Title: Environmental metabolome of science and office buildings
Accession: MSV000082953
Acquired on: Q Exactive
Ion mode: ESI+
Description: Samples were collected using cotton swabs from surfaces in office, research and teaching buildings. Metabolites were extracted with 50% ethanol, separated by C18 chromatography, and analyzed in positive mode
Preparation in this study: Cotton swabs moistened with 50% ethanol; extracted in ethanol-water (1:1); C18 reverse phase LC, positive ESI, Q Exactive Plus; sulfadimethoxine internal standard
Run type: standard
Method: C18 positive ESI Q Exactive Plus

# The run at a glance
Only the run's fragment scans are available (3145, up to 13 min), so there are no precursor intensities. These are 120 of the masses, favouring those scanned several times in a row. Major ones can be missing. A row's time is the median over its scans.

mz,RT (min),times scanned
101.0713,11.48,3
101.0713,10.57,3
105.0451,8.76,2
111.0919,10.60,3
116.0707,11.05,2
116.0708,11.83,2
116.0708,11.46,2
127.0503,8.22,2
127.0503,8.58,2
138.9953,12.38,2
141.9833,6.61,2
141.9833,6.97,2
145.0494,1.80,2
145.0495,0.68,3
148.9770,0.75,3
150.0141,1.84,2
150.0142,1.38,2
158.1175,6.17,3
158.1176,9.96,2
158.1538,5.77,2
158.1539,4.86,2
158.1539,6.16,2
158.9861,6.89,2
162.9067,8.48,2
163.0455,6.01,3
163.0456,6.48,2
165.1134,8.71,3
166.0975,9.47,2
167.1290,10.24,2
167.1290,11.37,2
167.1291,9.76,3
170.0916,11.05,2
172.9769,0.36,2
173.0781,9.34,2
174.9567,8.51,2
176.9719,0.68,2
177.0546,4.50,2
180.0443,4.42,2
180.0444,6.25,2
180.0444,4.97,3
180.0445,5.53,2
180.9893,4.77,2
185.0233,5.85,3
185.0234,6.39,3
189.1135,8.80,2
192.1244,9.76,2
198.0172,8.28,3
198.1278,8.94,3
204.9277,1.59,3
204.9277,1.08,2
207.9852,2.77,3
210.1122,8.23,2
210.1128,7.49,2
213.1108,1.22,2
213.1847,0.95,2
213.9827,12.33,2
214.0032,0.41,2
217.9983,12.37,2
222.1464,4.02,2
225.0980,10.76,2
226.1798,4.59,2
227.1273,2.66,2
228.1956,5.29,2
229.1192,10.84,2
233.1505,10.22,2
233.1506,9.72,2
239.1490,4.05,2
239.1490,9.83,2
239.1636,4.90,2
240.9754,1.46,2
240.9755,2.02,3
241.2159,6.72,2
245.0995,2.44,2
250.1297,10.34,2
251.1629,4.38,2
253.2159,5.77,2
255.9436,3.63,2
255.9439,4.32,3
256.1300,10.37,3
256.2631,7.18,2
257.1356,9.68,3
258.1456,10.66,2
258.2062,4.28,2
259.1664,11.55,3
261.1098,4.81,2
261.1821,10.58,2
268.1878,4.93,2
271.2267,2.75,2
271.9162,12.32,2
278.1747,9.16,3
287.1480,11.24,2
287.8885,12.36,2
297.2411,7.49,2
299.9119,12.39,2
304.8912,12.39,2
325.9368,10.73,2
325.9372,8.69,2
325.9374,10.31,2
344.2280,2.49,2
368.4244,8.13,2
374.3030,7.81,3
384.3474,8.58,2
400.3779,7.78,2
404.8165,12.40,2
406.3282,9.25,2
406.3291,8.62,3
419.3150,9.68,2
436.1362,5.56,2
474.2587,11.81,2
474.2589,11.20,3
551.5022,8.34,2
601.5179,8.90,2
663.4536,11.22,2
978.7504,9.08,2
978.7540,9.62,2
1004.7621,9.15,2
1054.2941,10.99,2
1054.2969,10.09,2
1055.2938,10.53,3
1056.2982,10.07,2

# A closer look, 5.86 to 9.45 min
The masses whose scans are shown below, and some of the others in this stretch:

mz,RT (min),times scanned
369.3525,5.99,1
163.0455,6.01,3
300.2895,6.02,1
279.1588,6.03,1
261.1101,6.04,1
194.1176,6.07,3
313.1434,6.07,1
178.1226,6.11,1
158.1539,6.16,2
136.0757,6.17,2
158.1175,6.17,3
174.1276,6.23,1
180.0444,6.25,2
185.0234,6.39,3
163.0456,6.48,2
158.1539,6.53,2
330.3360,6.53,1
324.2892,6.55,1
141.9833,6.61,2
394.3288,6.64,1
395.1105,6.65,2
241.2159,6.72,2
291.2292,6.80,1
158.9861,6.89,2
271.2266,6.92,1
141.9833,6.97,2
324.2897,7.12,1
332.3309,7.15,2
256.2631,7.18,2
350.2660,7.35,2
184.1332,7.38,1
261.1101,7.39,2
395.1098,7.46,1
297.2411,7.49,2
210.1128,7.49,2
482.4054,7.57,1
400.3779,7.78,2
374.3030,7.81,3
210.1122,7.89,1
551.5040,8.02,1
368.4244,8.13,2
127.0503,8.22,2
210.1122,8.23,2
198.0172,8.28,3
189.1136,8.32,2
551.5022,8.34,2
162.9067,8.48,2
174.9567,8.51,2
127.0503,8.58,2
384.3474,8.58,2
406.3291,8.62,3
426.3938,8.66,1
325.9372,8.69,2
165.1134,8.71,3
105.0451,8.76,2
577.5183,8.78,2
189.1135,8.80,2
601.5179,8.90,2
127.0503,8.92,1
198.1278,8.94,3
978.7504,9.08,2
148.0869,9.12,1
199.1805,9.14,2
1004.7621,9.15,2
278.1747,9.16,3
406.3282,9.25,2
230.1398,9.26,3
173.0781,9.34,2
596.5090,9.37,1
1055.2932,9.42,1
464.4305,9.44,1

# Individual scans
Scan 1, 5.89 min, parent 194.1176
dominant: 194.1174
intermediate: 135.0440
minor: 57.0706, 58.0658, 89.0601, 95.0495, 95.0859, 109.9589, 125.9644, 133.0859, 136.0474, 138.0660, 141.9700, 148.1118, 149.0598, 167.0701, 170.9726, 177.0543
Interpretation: The ion is C11H16NO2+. (p = 1.00).
Peaks:
  194.1174 = C11H16NO2+ precursor
  149.0598 = C9H9O2+
  135.0440 = C8H7O2+
  95.0495 = C6H7O+
  58.0658 = C3H8N+
  57.0706 = C4H9+
Chance of each structure for C11H16NO2 [M]+:
  (4-carboxyphenyl)methyl-trimethylazanium, C[N+](C)(C)Cc1ccc(C(=O)O)cc1: 0.15
  not listed: 0.85

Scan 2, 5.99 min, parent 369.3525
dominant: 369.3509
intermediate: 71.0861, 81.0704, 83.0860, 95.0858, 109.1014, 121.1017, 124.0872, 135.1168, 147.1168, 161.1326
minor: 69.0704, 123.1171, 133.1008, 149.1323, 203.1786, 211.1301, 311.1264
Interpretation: The ion is C27H45+. (p = 1.00).
Peaks:
  369.3509 = C27H45+ precursor
  161.1326 = C12H17+
  149.1323 = C11H17+
  147.1168 = C11H15+
  135.1168 = C10H15+
  133.1008 = C10H13+
  123.1171 = C9H15+
  121.1017 = C9H13+
  109.1014 = C8H13+
  95.0858 = C7H11+
  83.0860 = C6H11+
  81.0704 = C6H9+
  71.0861 = C5H11+
  69.0704 = C5H9+
Chance of each structure:
  Cholestan-3-One, CC(C)CCCC(C)C1CCC2C3CCC4CC(=O)CCC4(C)C3CCC12C as [M+H-H2O]+: 0.18
  5-beta-cholestan-3-beta,6-beta-diol, CC(C)CCCC(C)C1CCC2C3CC(O)C4CC(O)CCC4(C)C3CCC12C as [M+H-2H2O]+: 0.07
  5beta-cholestane-3alpha,7alpha-diol, CC(C)CCCC(C)C1CCC2C3C(O)CC4CC(O)CCC4(C)C3CCC12C as [M+H-2H2O]+: 0.06
  5alpha-Hydroxycholesterol, CC(C)CCCC(C)C1CCC2C3CCC4(O)CC(O)CCC4(C)C3CCC12C as [M+H-2H2O]+: 0.06
  CC(C)CCCC(C)C1CCC2C3CCC4CC(O)CC(O)C4(C)C3CCC12C as [M+H-2H2O]+: 0.05
  not listed: 0.58

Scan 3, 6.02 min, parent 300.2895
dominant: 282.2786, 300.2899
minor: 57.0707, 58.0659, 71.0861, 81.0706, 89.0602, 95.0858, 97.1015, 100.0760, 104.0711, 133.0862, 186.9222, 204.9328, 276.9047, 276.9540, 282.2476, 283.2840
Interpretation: The ion is C18H38NO2+.

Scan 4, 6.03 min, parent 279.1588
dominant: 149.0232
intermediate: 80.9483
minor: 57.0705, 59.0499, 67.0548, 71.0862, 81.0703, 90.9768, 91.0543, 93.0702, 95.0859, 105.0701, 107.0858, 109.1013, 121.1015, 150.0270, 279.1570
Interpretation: Ion C16H23O4+, likely [M+H]+ of C16H22O4; structure open. (p = 0.93).
Peaks:
  279.1570 = C16H23O4+ precursor
  149.0232 = C8H5O3+
  109.1013 = C8H13+
  95.0859 = C7H11+
  81.0703 = C6H9+
  59.0499 = C3H7O+
  57.0705 = C4H9+
Chance of each structure for C16H22O4 [M+H]+:
  Dibutyl phthalate, CCCCOC(=O)c1ccccc1C(=O)OCCCC: 0.13
  Diisobutyl phthalate, CC(C)COC(=O)c1ccccc1C(=O)OCC(C)C: 0.05
  O=C1CCC2(CC1)OOC1(O2)C2CC3CC(C2)CC1C3: 0.04
  MEHP, CCCCC(CC)COC(=O)c1ccccc1C(=O)O: 0.03
  not listed: 0.75

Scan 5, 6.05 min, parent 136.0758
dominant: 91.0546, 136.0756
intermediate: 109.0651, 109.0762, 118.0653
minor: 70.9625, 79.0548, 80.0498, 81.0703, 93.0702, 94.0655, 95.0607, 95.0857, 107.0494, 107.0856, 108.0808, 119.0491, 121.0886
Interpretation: The ion is C8H10NO+. (p = 1.00).
Peaks:
  136.0756 = C8H10NO+ precursor
  119.0491 = C8H7O+
  118.0653 = C8H8N+
  109.0651 = C7H9O+
  108.0808 = C7H10N+
  107.0494 = C7H7O+
  94.0655 = C6H8N+
  93.0702 = C7H9+
  91.0546 = C7H7+
  81.0703 = C6H9+
  79.0548 = C6H7+

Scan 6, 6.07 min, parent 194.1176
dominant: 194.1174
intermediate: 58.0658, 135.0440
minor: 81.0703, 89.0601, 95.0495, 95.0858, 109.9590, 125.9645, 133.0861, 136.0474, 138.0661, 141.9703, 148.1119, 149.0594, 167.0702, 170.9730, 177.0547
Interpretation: The ion is C11H16NO2+. (p = 0.97).
Peaks:
  194.1174 = C11H16NO2+ precursor
  148.1119 = C10H14N+
  135.0440 = C8H7O2+
  58.0658 = C3H8N+

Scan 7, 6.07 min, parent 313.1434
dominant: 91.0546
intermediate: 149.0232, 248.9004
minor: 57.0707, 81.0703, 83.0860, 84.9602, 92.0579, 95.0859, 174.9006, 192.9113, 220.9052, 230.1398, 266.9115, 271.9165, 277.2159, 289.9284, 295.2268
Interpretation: [M+H]+ of C19H20O4: Benzyl butyl phthalate, CCCCOC(=O)c1ccccc1C(=O)OCc1ccccc1, or an isomer much like it. (p = 0.93).
Peaks:
  149.0232 = C8H5O3+
  95.0859 = C7H11+
  91.0546 = C7H7+
  83.0860 = C6H11+
  81.0703 = C6H9+
  57.0707 = C4H9+
Chance of each structure for C19H20O4 [M+H]+:
  Benzyl butyl phthalate, CCCCOC(=O)c1ccccc1C(=O)OCc1ccccc1: 0.45
  not listed: 0.55

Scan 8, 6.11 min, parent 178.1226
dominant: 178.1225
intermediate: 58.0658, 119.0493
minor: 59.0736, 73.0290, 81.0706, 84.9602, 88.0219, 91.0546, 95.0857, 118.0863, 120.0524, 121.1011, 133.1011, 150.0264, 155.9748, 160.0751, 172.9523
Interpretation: The ion is C11H16NO+. (p = 1.00).
Peaks:
  178.1225 = C11H16NO+ precursor
  119.0493 = C8H7O+
  91.0546 = C7H7+
  58.0658 = C3H8N+
Chance of each structure for C11H16NO [M]+:
  (3-formylphenyl)methyl-trimethylazanium, C[N+](C)(C)Cc1cccc(C=O)c1: 0.34
  (2-formylphenyl)methyl-trimethylazanium, C[N+](C)(C)Cc1ccccc1C=O: 0.27
  trimethyl(phenacyl)azanium, C[N+](C)(C)CC(=O)c1ccccc1: 0.16
  (4-formylphenyl)methyl-trimethylazanium, C[N+](C)(C)Cc1ccc(C=O)cc1: 0.04
  not listed: 0.19

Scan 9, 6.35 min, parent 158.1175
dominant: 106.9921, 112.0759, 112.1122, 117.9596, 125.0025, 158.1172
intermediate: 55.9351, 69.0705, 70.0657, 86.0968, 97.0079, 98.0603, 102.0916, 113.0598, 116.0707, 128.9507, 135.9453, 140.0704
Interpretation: The ion is C8H16NO2+. (p = 0.96).
Peaks:
  158.1172 = C8H16NO2+ precursor
  116.0707 = C5H10NO2+
  113.0598 = C6H9O2+
  112.1122 = C7H14N+
  112.0759 = C6H10NO+
  102.0916 = C5H12NO+
  98.0603 = C5H8NO+
  86.0968 = C5H12N+
  70.0657 = C4H8N+
  69.0705 = C5H9+

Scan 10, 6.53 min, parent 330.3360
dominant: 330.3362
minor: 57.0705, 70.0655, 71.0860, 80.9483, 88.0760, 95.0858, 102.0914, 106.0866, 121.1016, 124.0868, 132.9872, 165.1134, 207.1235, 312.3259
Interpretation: The ion is C20H44NO2+. (p = 1.00).
Peaks:
  330.3362 = C20H44NO2+ precursor
  312.3259 = C20H42NO+
  121.1016 = C9H13+
  95.0858 = C7H11+
  71.0860 = C5H11+
  57.0705 = C4H9+

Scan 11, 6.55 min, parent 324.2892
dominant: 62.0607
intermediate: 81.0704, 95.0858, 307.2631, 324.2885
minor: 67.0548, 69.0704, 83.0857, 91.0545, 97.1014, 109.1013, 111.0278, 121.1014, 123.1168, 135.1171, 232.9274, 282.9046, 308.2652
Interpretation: Lipid: NAE 18:2 (C20H37NO2, [M+H]+).
Peaks:
  324.2885 = C20H38NO2+ precursor
  307.2631 = C20H35O2+
  123.1168 = C9H15+
  109.1013 = C8H13+
  95.0858 = C7H11+
  91.0545 = C7H7+
  83.0857 = C6H11+
  81.0704 = C6H9+
  69.0704 = C5H9+
  67.0548 = C5H7+
  62.0607 = C2H8NO+

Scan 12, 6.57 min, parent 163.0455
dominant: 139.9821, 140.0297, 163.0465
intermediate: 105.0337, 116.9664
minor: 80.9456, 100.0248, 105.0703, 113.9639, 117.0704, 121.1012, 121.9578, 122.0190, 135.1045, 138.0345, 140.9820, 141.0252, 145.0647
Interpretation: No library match. No confident formula.

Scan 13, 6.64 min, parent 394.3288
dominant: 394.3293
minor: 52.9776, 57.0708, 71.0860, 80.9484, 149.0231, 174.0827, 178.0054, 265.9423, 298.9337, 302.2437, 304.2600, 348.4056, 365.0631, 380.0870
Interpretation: Best ion formula, uncertain: C22H45NNaO3+. Another ion of the same compound would help confirm this.

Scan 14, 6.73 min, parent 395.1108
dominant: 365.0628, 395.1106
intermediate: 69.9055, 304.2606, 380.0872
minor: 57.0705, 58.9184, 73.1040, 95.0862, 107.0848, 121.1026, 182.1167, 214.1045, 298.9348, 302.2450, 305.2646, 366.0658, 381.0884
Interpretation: Tentatively Tangeritin, COc1ccc(-c2cc(=O)c3c(OC)c(OC)c(OC)c(OC)c3o2)cc1 (C20H20O7, [M+Na]+). (p = 0.62). Likely class: Flavonoids. This scan alone may not settle the call.
Peaks:
  395.1106 = C20H20NaO7+ precursor
  380.0872 = C19H17NaO7+•
  365.0628 = C18H14NaO7+
  107.0848 = C8H11+
  95.0862 = C7H11+
  57.0705 = C4H9+
Chance of each structure for C20H20O7 [M+Na]+:
  Tangeritin, COc1ccc(-c2cc(=O)c3c(OC)c(OC)c(OC)c(OC)c3o2)cc1: 0.62
  5,6,7,8-tetramethoxy-2-(2-methoxyphenyl)chromen-4-one, COc1ccccc1-c1cc(=O)c2c(OC)c(OC)c(OC)c(OC)c2o1: 0.05
  Sinensetin, COc1ccc(-c2cc(=O)c3c(OC)c(OC)c(OC)cc3o2)cc1OC: 0.03
  not listed: 0.30

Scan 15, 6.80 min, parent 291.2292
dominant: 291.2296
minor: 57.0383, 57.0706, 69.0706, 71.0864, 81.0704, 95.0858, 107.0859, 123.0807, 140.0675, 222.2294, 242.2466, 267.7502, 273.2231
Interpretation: The ion is C17H32NaO2+. Another ion of the same compound would help confirm this. (p = 0.92).
Peaks:
  291.2296 = C17H32NaO2+ precursor
  123.0807 = C8H11O+
  107.0859 = C8H11+
  95.0858 = C7H11+
  81.0704 = C6H9+
  71.0864 = C5H11+
  69.0706 = C5H9+
  57.0706 = C4H9+

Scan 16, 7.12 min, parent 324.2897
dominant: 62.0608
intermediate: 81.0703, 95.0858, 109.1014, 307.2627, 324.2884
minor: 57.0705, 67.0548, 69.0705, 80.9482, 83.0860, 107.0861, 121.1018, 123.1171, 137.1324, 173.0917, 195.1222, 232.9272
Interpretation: NAE 18:2, C20H37NO2, [M+H]+; N-acylethanolamine by its class-specific fragments. Double-bond position and branching are not determined.
Peaks:
  324.2884 = C20H38NO2+ precursor
  137.1324 = C10H17+
  123.1171 = C9H15+
  121.1018 = C9H13+
  109.1014 = C8H13+
  107.0861 = C8H11+
  95.0858 = C7H11+
  83.0860 = C6H11+
  81.0703 = C6H9+
  69.0705 = C5H9+
  67.0548 = C5H7+
  62.0608 = C2H8NO+
  57.0705 = C4H9+

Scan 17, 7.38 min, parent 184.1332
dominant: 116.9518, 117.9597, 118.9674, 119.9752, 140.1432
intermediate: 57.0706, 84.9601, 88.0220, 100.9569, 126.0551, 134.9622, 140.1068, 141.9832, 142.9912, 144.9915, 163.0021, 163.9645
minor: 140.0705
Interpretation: Best ion formula, uncertain: C10H18NO2+. Another ion of the same compound would help confirm this. Much of the strong signal is not assigned to this ion.

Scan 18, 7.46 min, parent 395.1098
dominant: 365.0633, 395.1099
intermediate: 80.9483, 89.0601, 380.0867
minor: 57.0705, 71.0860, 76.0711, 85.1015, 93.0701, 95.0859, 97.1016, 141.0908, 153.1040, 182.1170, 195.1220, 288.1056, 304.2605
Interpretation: Ion C20H20NaO7+, likely [M+Na]+ of C20H20O7; structure open. (p = 0.95).
Peaks:
  395.1099 = C20H20NaO7+ precursor
  380.0867 = C19H17NaO7+•
  365.0633 = C18H14NaO7+
  141.0908 = C8H13O2+
  97.1016 = C7H13+
  95.0859 = C7H11+
  93.0701 = C7H9+
  89.0601 = C4H9O2+
  85.1015 = C6H13+
  71.0860 = C5H11+
  57.0705 = C4H9+
Chance of each structure for C20H20O7 [M+Na]+:
  Tangeritin, COc1ccc(-c2cc(=O)c3c(OC)c(OC)c(OC)c(OC)c3o2)cc1: 0.22
  not listed: 0.78

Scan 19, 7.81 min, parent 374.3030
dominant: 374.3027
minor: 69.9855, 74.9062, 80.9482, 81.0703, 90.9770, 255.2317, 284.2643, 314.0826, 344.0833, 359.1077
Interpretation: The ion is C22H41NNaO2+. Another ion of the same compound would help confirm this.

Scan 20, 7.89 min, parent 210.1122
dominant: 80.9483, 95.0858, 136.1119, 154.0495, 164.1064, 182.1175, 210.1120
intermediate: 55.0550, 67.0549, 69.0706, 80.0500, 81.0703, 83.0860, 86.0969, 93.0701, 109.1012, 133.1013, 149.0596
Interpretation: Ion C11H16NO3+, likely [M+H]+ of C11H15NO3; structure open. (p = 0.92).
Peaks:
  210.1120 = C11H16NO3+ precursor
  182.1175 = C10H16NO2+
  164.1064 = C10H14NO+
  154.0495 = C7H8NO3+
  149.0596 = C9H9O2+
  136.1119 = C9H14N+
  133.1013 = C10H13+
  109.1012 = C8H13+
  95.0858 = C7H11+
  93.0701 = C7H9+
  86.0969 = C5H12N+
  83.0860 = C6H11+
  81.0703 = C6H9+
  80.0500 = C5H6N+
  69.0706 = C5H9+
  67.0549 = C5H7+
  55.0550 = C4H7+

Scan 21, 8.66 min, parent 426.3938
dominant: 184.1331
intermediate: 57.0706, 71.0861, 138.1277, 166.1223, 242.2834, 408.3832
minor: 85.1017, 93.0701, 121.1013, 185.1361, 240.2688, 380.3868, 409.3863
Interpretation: Ion C26H52NO3+, likely [M+H]+ of C26H51NO3; structure open. (p = 0.90).
Peaks:
  408.3832 = C26H50NO2+
  240.2688 = C16H34N+
  184.1331 = C10H18NO2+
  166.1223 = C10H16NO+
  138.1277 = C9H16N+
  121.1013 = C9H13+
  85.1017 = C6H13+
  71.0861 = C5H11+
  57.0706 = C4H9+
Chance of each structure for C26H51NO3 [M+H]+:
  CCCCCCCCCCCCCCCCNC(=O)CCCCCCCCC(=O)O (in silico): 0.20
  not listed: 0.80

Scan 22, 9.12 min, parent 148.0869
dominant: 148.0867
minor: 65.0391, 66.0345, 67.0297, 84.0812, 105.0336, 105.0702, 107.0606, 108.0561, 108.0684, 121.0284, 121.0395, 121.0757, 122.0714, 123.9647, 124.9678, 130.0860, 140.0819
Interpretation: The ion is C8H10N3+. (p = 0.99).
Peaks:
  148.0867 = C8H10N3+ precursor
  122.0714 = C6H8N3+
  121.0757 = C7H9N2+
  108.0684 = C6H8N2+•
  108.0561 = C5H6N3+
  107.0606 = C6H7N2+
  67.0297 = C3H3N2+
  66.0345 = C4H4N+
  65.0391 = C5H5+

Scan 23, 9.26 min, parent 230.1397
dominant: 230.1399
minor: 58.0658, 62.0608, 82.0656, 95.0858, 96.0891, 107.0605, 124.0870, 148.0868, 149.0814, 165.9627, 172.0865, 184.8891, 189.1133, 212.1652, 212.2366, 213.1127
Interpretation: The ion is C12H16N5+. (p = 1.00).
Peaks:
  230.1399 = C12H16N5+ precursor
  189.1133 = C10H13N4+
  172.0865 = C10H10N3+
  148.0868 = C8H10N3+
  124.0870 = C6H10N3+
  107.0605 = C6H7N2+
  95.0858 = C7H11+
  82.0656 = C5H8N+
  58.0658 = C3H8N+

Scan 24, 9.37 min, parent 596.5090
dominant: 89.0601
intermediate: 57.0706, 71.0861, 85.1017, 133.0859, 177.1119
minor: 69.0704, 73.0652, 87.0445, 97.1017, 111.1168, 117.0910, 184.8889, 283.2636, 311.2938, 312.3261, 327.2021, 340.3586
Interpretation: Ion C32H70NO8+, likely [M+NH4]+ of C32H66O8; structure open. (p = 0.96). Likely class: Organooxygen compounds.
Peaks:
  327.2021 = C14H31O8+
  312.3261 = C20H42NO+
  117.0910 = C6H13O2+
  111.1168 = C8H15+
  97.1017 = C7H13+
  87.0445 = C4H7O2+
  85.1017 = C6H13+
  73.0652 = C4H9O+
  71.0861 = C5H11+
  69.0704 = C5H9+
  57.0706 = C4H9+
Chance of each structure for C32H66O8 [M+NH4]+:
  CCCCCCCCCCCCCCCCCCOCCOCCOCCOCCOCCOCCOCCO: 0.51
  not listed: 0.49

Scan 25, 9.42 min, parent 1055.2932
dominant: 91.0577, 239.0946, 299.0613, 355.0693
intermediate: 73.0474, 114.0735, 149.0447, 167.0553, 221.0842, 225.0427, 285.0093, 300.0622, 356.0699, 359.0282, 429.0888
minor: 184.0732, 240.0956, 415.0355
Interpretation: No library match. No confident formula. Low-mass fragments fit 149.0447 C5H9O5+.

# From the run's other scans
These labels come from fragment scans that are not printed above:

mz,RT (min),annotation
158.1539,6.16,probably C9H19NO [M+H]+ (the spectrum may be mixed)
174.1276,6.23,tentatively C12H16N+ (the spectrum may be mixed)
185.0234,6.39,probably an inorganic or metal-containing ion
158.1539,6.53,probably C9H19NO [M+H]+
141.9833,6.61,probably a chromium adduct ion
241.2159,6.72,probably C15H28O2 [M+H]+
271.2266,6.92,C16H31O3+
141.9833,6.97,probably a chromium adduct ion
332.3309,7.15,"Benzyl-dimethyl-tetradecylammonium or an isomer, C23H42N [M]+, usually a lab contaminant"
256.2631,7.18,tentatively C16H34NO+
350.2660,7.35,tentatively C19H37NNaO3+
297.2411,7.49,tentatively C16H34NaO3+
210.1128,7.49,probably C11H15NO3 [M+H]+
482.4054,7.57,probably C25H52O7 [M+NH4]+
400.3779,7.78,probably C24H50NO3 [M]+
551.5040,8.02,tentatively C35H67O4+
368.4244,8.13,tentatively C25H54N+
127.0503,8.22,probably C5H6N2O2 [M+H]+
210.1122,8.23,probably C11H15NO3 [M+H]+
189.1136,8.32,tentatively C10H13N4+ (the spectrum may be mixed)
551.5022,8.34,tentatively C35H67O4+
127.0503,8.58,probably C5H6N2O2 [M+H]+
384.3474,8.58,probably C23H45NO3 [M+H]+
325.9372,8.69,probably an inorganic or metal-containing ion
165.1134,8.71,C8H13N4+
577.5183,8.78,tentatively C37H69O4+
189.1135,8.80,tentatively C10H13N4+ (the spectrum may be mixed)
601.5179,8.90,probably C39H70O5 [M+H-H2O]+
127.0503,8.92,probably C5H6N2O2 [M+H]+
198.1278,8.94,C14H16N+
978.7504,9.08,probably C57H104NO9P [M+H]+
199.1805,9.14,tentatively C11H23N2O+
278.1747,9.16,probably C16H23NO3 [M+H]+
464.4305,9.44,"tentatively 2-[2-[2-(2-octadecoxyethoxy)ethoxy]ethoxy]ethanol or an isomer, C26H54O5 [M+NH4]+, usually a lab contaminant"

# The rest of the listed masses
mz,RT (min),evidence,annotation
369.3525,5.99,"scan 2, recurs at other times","C27H45+ (perhaps background, or a peak's tail)"
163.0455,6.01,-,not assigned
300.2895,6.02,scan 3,probably C18H38NO2+
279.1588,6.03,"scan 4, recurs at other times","probably C16H22O4 [M+H]+ (perhaps background, or a peak's tail)"
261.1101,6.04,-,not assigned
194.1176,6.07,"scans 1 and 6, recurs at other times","C11H16NO2+ (perhaps background, or a peak's tail)"
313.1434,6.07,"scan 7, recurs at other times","Benzyl butyl phthalate or an isomer, C19H20O4 [M+H]+, usually a lab contaminant (perhaps background, or a peak's tail)"
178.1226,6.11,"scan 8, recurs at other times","C11H16NO+ (perhaps background, or a peak's tail)"
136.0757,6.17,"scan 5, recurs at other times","C8H10NO+ (perhaps background, or a peak's tail)"
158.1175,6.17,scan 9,C8H16NO2+
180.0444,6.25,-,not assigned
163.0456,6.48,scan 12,not assigned
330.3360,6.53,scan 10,C20H44NO2+
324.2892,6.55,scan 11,"NAE 18:2, C20H37NO2 [M+H]+"
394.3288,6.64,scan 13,tentatively C22H45NNaO3+
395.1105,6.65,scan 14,"tentatively Tangeritin, C20H20O7 [M+Na]+"
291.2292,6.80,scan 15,probably C17H32NaO2+
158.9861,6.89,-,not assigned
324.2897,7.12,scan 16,"NAE 18:2, C20H37NO2 [M+H]+"
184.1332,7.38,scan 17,tentatively C10H18NO2+ (the spectrum may be mixed)
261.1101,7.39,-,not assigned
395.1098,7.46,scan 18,probably C20H20O7 [M+Na]+
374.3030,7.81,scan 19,probably C22H41NNaO2+
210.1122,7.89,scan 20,probably C11H15NO3 [M+H]+
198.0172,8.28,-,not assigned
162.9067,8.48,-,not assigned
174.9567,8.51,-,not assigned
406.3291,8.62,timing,probably [M+Na]+ of the molecule that gives 384.3474 (C23H45NO3)
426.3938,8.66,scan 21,probably C26H51NO3 [M+H]+
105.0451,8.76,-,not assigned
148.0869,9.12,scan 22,C8H10N3+
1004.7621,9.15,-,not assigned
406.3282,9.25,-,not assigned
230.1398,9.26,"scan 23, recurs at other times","C12H16N5+ (perhaps background, or a peak's tail)"
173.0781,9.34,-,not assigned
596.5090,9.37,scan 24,probably C32H66O8 [M+NH4]+
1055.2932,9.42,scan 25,not assigned

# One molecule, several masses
- At 8.58 min, 2 masses probably come from one molecule, C23H45NO3: 384.3474 [M+H]+ and 406.3291 [M+Na]+.